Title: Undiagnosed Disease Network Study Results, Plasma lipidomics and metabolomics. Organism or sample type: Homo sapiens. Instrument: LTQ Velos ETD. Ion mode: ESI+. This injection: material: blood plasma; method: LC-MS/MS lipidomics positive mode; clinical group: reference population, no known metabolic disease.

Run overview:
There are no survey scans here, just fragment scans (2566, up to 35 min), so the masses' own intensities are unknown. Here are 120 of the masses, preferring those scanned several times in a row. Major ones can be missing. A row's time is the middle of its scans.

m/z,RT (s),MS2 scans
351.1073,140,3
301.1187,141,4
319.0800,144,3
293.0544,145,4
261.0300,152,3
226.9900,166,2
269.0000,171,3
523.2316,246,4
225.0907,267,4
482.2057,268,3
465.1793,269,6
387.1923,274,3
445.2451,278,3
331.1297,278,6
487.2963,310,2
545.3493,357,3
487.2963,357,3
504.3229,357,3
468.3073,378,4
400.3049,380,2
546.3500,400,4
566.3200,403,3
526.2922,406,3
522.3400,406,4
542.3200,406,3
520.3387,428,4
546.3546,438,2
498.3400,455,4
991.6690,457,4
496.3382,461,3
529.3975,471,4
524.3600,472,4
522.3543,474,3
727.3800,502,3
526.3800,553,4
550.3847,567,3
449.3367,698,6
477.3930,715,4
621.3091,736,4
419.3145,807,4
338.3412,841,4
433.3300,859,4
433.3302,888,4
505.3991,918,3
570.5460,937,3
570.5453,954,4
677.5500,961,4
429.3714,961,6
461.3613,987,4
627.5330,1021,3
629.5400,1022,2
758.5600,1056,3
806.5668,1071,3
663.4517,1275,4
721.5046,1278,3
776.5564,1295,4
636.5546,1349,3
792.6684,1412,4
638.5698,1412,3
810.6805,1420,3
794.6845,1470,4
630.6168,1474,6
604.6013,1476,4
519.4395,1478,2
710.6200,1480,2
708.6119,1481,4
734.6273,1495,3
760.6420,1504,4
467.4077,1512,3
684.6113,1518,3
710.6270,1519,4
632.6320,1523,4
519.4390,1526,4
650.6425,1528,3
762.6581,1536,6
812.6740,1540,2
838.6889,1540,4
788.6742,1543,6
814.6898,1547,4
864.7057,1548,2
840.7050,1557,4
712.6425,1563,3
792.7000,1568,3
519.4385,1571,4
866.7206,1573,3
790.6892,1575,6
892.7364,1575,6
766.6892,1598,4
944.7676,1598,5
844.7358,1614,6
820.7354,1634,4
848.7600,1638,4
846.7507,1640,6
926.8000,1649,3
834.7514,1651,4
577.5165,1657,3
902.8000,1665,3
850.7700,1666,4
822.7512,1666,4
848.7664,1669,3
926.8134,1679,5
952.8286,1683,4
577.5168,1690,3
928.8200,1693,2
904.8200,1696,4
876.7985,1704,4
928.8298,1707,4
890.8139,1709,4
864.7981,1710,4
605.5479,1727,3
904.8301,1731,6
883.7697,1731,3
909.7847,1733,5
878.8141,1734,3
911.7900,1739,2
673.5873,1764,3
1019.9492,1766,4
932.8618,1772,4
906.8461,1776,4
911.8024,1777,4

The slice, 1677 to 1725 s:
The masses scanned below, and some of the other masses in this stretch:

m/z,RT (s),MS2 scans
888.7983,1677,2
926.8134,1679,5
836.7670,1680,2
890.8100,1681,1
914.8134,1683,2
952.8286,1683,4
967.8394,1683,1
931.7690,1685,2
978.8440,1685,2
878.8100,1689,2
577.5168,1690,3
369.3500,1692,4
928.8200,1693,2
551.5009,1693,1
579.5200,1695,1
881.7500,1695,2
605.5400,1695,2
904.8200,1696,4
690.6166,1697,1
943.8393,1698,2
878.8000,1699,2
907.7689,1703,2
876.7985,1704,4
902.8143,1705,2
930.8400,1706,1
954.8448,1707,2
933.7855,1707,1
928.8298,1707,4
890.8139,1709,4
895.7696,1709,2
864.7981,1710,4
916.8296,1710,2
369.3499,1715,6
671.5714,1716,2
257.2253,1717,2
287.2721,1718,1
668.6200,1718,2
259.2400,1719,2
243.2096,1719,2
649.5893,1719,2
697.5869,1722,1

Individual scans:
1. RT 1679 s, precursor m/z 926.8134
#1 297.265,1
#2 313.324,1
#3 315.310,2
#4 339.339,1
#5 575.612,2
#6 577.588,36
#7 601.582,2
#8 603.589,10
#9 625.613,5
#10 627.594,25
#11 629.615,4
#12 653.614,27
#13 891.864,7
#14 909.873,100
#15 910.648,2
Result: Ion formula C59H108NO6+; adduct and structure open. A better scan would help confirm this. Some main peaks are unassigned, so the spectrum may be mixed.

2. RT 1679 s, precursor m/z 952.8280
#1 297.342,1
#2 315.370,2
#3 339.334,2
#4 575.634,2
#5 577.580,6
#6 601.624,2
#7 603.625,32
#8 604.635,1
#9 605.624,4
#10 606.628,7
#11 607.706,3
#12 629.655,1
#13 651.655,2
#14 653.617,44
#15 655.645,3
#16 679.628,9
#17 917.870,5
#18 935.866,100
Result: Ion formula C61H110NO6+; adduct and structure open. A better scan would help confirm this. Some main peaks are unassigned, so the spectrum may be mixed.

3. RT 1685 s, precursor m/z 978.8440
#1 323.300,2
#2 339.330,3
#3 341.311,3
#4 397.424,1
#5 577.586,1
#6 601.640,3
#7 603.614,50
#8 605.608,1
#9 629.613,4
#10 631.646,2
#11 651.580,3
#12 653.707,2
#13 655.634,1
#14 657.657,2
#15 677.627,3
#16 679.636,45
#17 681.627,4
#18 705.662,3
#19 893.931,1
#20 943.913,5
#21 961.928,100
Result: Best ion formula, uncertain: C63H112NO6+. Some main peaks are unassigned, so the spectrum may be mixed.

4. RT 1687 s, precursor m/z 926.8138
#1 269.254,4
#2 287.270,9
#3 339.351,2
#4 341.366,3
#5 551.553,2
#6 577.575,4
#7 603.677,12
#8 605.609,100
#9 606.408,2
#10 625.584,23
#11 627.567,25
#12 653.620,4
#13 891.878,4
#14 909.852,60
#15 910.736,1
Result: Best ion formula, uncertain: C59H108NO6+.
Fragment ions: 603.677 = C43H87+

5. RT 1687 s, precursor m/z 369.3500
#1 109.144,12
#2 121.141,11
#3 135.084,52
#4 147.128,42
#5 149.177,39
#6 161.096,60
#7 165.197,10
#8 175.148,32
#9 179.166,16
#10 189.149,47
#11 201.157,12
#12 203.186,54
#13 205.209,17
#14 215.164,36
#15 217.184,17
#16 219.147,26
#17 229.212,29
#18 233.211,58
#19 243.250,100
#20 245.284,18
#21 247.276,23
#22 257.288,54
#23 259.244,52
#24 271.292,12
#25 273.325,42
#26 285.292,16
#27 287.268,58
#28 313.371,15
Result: Ion formula C27H45+; adduct and structure open. A better scan would help confirm this. Some main peaks are unassigned, so the spectrum may be mixed.

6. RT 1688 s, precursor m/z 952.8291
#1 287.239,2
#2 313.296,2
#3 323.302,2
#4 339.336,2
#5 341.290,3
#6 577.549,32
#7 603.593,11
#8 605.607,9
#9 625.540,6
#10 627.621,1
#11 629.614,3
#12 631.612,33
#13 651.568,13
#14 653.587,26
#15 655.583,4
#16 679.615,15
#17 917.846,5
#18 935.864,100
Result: Best ion formula, uncertain: C61H110NO6+.

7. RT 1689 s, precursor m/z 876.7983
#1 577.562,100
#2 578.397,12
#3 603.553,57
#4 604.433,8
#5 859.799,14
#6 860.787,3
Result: Ion formula C55H106NO6+; adduct and structure open. A better scan would help confirm this.

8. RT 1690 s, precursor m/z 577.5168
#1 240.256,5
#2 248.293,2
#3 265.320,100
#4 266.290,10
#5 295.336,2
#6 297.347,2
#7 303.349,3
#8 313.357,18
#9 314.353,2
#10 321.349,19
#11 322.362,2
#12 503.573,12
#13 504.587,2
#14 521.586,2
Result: Ion formula C37H69O4+; adduct and structure open. A better scan would help confirm this.

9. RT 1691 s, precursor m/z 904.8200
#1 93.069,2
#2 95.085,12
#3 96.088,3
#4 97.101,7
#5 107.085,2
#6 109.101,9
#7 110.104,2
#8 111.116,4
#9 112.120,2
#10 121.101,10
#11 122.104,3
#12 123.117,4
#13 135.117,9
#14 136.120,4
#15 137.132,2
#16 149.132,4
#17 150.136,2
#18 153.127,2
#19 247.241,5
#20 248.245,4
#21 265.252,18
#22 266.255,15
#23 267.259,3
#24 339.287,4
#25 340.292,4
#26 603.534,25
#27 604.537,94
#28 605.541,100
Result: Ion formula C57H108NO6+; adduct and structure open. What was isolated is the M+2 isotope of that ion.

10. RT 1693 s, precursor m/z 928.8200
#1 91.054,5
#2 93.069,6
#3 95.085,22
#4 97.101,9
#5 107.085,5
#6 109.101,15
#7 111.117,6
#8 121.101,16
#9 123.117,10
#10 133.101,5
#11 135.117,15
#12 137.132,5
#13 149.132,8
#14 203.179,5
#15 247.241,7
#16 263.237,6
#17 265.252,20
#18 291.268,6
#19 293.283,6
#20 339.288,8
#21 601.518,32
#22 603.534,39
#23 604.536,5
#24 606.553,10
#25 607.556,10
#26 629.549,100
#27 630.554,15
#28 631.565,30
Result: Best ion formula, uncertain: C59H108NO6+.

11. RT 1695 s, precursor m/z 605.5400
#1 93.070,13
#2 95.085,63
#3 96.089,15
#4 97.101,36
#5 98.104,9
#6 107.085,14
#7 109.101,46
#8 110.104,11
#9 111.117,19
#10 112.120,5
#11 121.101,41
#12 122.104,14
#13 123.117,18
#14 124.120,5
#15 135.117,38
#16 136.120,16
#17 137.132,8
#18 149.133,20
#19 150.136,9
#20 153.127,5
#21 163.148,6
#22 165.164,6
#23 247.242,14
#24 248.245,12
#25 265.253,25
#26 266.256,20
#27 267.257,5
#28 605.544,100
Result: Low-mass fragments fit 165.164 C12H21+, 163.148 C12H19+, 153.127 C10H17O+, 149.133 C11H17+, 137.132 C10H17+, 135.117 C10H15+, 123.117 C9H15+, 121.101 C9H13+, 111.117 C8H15+, 109.101 C8H13+, 107.085 C8H11+, 97.101 C7H13+, 95.085 C7H11+, 93.070 C7H9+.

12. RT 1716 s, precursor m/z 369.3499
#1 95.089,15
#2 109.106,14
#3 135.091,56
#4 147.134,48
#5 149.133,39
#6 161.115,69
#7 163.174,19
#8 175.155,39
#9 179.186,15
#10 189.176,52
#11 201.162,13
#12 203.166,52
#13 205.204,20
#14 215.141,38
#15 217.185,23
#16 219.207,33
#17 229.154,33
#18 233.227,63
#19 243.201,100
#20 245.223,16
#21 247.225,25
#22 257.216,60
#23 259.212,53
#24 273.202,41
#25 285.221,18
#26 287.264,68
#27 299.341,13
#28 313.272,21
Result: Ion formula C27H45+; adduct and structure open. A better scan would help confirm this. Some main peaks are unassigned, so the spectrum may be mixed.

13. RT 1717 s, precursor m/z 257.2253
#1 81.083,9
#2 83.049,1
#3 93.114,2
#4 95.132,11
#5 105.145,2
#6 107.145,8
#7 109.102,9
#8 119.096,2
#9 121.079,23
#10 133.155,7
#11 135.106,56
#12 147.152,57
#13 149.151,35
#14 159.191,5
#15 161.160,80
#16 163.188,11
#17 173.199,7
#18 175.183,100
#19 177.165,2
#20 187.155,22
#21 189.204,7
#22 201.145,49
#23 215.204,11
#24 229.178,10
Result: Ion formula C19H29+; adduct and structure open. A better scan would help confirm this. Some main peaks are unassigned, so the spectrum may be mixed.

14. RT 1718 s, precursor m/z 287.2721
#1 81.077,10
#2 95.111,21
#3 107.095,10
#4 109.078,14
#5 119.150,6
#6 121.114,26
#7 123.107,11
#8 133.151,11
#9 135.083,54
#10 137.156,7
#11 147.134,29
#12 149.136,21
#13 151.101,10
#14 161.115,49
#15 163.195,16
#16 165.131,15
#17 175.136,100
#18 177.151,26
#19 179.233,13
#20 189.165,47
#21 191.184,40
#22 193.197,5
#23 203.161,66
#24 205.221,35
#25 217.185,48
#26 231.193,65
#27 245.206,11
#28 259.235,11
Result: Ion formula C21H35+; adduct and structure open. A better scan would help confirm this. Some main peaks are unassigned, so the spectrum may be mixed.

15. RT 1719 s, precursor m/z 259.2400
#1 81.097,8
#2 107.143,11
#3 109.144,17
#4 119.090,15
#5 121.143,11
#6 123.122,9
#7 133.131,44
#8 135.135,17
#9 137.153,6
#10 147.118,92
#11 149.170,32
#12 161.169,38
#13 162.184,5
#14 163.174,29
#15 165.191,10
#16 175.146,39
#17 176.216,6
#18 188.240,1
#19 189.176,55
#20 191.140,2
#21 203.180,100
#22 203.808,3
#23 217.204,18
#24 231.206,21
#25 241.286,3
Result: Ion formula C19H31+; adduct and structure open. A better scan would help confirm this. Some main peaks are unassigned, so the spectrum may be mixed.

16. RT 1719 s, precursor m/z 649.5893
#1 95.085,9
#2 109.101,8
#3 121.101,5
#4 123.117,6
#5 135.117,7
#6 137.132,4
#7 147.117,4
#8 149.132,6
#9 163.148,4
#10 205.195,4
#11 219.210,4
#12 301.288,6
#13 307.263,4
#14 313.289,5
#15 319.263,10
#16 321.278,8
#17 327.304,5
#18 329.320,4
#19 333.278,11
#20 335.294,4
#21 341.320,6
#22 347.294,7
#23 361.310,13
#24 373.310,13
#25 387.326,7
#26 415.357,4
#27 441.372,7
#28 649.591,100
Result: Best ion formula, uncertain: C45H77O2+.
Fragment ions: 649.591 = C45H77O2+ precursor; 441.372 = C30H49O2+; 415.357 = C28H47O2+; 387.326 = C26H43O2+; 373.310 = C25H41O2+; 361.310 = C24H41O2+; 347.294 = C23H39O2+; 341.320 = C25H41+; 335.294 = C22H39O2+; 333.278 = C22H37O2+; 329.320 = C24H41+; 327.304 = C24H39+; 321.278 = C21H37O2+; 319.263 = C21H35O2+; 313.289 = C23H37+; 307.263 = C20H35O2+; 301.288 = C22H37+; 219.210 = C16H27+; 205.195 = C15H25+; 163.148 = C12H19+; 149.132 = C11H17+; 147.117 = C11H15+; 137.132 = C10H17+; 135.117 = C10H15+; 123.117 = C9H15+; 121.101 = C9H13+; 109.101 = C8H13+; 95.085 = C7H11+

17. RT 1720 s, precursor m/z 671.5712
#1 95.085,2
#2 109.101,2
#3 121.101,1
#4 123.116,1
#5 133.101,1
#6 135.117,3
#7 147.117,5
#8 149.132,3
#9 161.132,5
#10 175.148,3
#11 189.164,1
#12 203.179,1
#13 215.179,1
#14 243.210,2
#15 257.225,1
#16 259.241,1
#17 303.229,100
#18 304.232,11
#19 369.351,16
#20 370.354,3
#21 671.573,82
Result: Tentatively the lipid CE 18:2 (C45H76O2, [M+Na]+).
Fragment ions: 671.573 = C45H76NaO2+ precursor; 369.351 = C27H45+; 303.229 = C18H32NaO2+; 161.132 = C12H17+; 147.117 = C11H15+

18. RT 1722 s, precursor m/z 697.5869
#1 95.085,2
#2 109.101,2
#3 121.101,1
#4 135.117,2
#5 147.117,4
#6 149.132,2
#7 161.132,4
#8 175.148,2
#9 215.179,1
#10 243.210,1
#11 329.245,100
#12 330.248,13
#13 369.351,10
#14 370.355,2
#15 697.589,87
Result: C47H78NaO2+; most likely C47H78O2 as [M+Na]+. No structure assigned. Likely class: Steroids and steroid derivatives.
Fragment ions: 697.589 = C47H78NaO2+ precursor; 369.351 = C27H45+; 329.245 = C20H34NaO2+

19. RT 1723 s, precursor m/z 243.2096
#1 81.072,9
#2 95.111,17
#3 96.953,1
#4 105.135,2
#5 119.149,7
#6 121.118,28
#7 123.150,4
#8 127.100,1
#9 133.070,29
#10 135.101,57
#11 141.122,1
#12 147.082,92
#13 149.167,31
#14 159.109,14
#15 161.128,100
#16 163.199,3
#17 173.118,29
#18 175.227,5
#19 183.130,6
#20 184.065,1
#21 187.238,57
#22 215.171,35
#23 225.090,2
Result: Ion formula C18H27+; adduct and structure open. A better scan would help confirm this. Some main peaks are unassigned, so the spectrum may be mixed.

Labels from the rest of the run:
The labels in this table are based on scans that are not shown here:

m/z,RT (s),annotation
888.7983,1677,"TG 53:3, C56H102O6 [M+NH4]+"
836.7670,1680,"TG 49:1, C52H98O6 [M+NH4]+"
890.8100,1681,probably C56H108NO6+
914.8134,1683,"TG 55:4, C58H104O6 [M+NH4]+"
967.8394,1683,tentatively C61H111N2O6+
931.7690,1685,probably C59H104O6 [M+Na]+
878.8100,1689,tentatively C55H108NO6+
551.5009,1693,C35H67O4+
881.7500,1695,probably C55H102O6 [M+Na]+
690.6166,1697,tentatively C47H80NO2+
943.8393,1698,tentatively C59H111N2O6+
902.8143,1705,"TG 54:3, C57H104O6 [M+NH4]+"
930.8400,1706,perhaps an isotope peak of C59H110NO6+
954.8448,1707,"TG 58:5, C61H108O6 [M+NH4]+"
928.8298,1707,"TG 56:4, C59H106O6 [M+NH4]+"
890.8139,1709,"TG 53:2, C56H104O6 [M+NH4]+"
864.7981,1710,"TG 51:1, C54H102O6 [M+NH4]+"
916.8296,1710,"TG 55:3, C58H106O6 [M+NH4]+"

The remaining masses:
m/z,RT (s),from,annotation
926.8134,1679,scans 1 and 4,probably C59H108NO6+ (the spectrum may be mixed)
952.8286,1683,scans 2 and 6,probably C61H110NO6+ (the spectrum may be mixed)
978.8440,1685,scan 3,tentatively C63H112NO6+ (the spectrum may be mixed)
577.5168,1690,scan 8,probably C37H69O4+
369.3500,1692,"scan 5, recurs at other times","probably C27H45+ (the spectrum may be mixed) (perhaps background, or a peak's tail)"
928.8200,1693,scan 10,perhaps an isotope peak of C59H108NO6+
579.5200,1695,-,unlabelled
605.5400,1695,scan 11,unlabelled
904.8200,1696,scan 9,perhaps an isotope peak of C57H108NO6+
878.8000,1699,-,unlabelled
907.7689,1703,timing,probably [M+Na]+ of the molecule that gives 902.8143 (TG 54:3)
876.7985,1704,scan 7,probably C55H106NO6+
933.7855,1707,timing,probably [M+Na]+ of the molecule that gives 928.8298 (TG 56:4)
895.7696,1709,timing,probably [M+Na]+ of the molecule that gives 890.8139 (TG 53:2)
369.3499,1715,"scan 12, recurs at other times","probably C27H45+ (the spectrum may be mixed) (perhaps background, or a peak's tail)"
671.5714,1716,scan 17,"tentatively CE 18:2, C45H76O2 [M+Na]+"
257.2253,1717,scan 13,probably C19H29+ (the spectrum may be mixed)
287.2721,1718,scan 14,probably C21H35+ (the spectrum may be mixed)
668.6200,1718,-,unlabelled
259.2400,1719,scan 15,probably C19H31+ (the spectrum may be mixed)
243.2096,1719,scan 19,probably C18H27+ (the spectrum may be mixed)
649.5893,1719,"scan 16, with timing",probably [M+H]+ of the molecule that gives 671.5714 (tentatively CE 18:2)
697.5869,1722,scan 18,probably C47H78O2 [M+Na]+

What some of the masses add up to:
- At 1705 s, 2 masses probably come from one molecule, TG 54:3 (C57H104O6): 902.8143 [M+NH4]+ and 907.7689 [M+Na]+.
- At 1707 s, 2 masses probably come from one molecule, TG 56:4 (C59H106O6): 928.8298 [M+NH4]+ and 933.7855 [M+Na]+.
- At 1709 s, 2 masses probably come from one molecule, TG 53:2 (C56H104O6): 890.8139 [M+NH4]+ and 895.7696 [M+Na]+.
- At 1716 s, 2 masses probably come from one molecule, tentatively CE 18:2 (C45H76O2): 671.5714 [M+Na]+ and 649.5893 [M+H]+.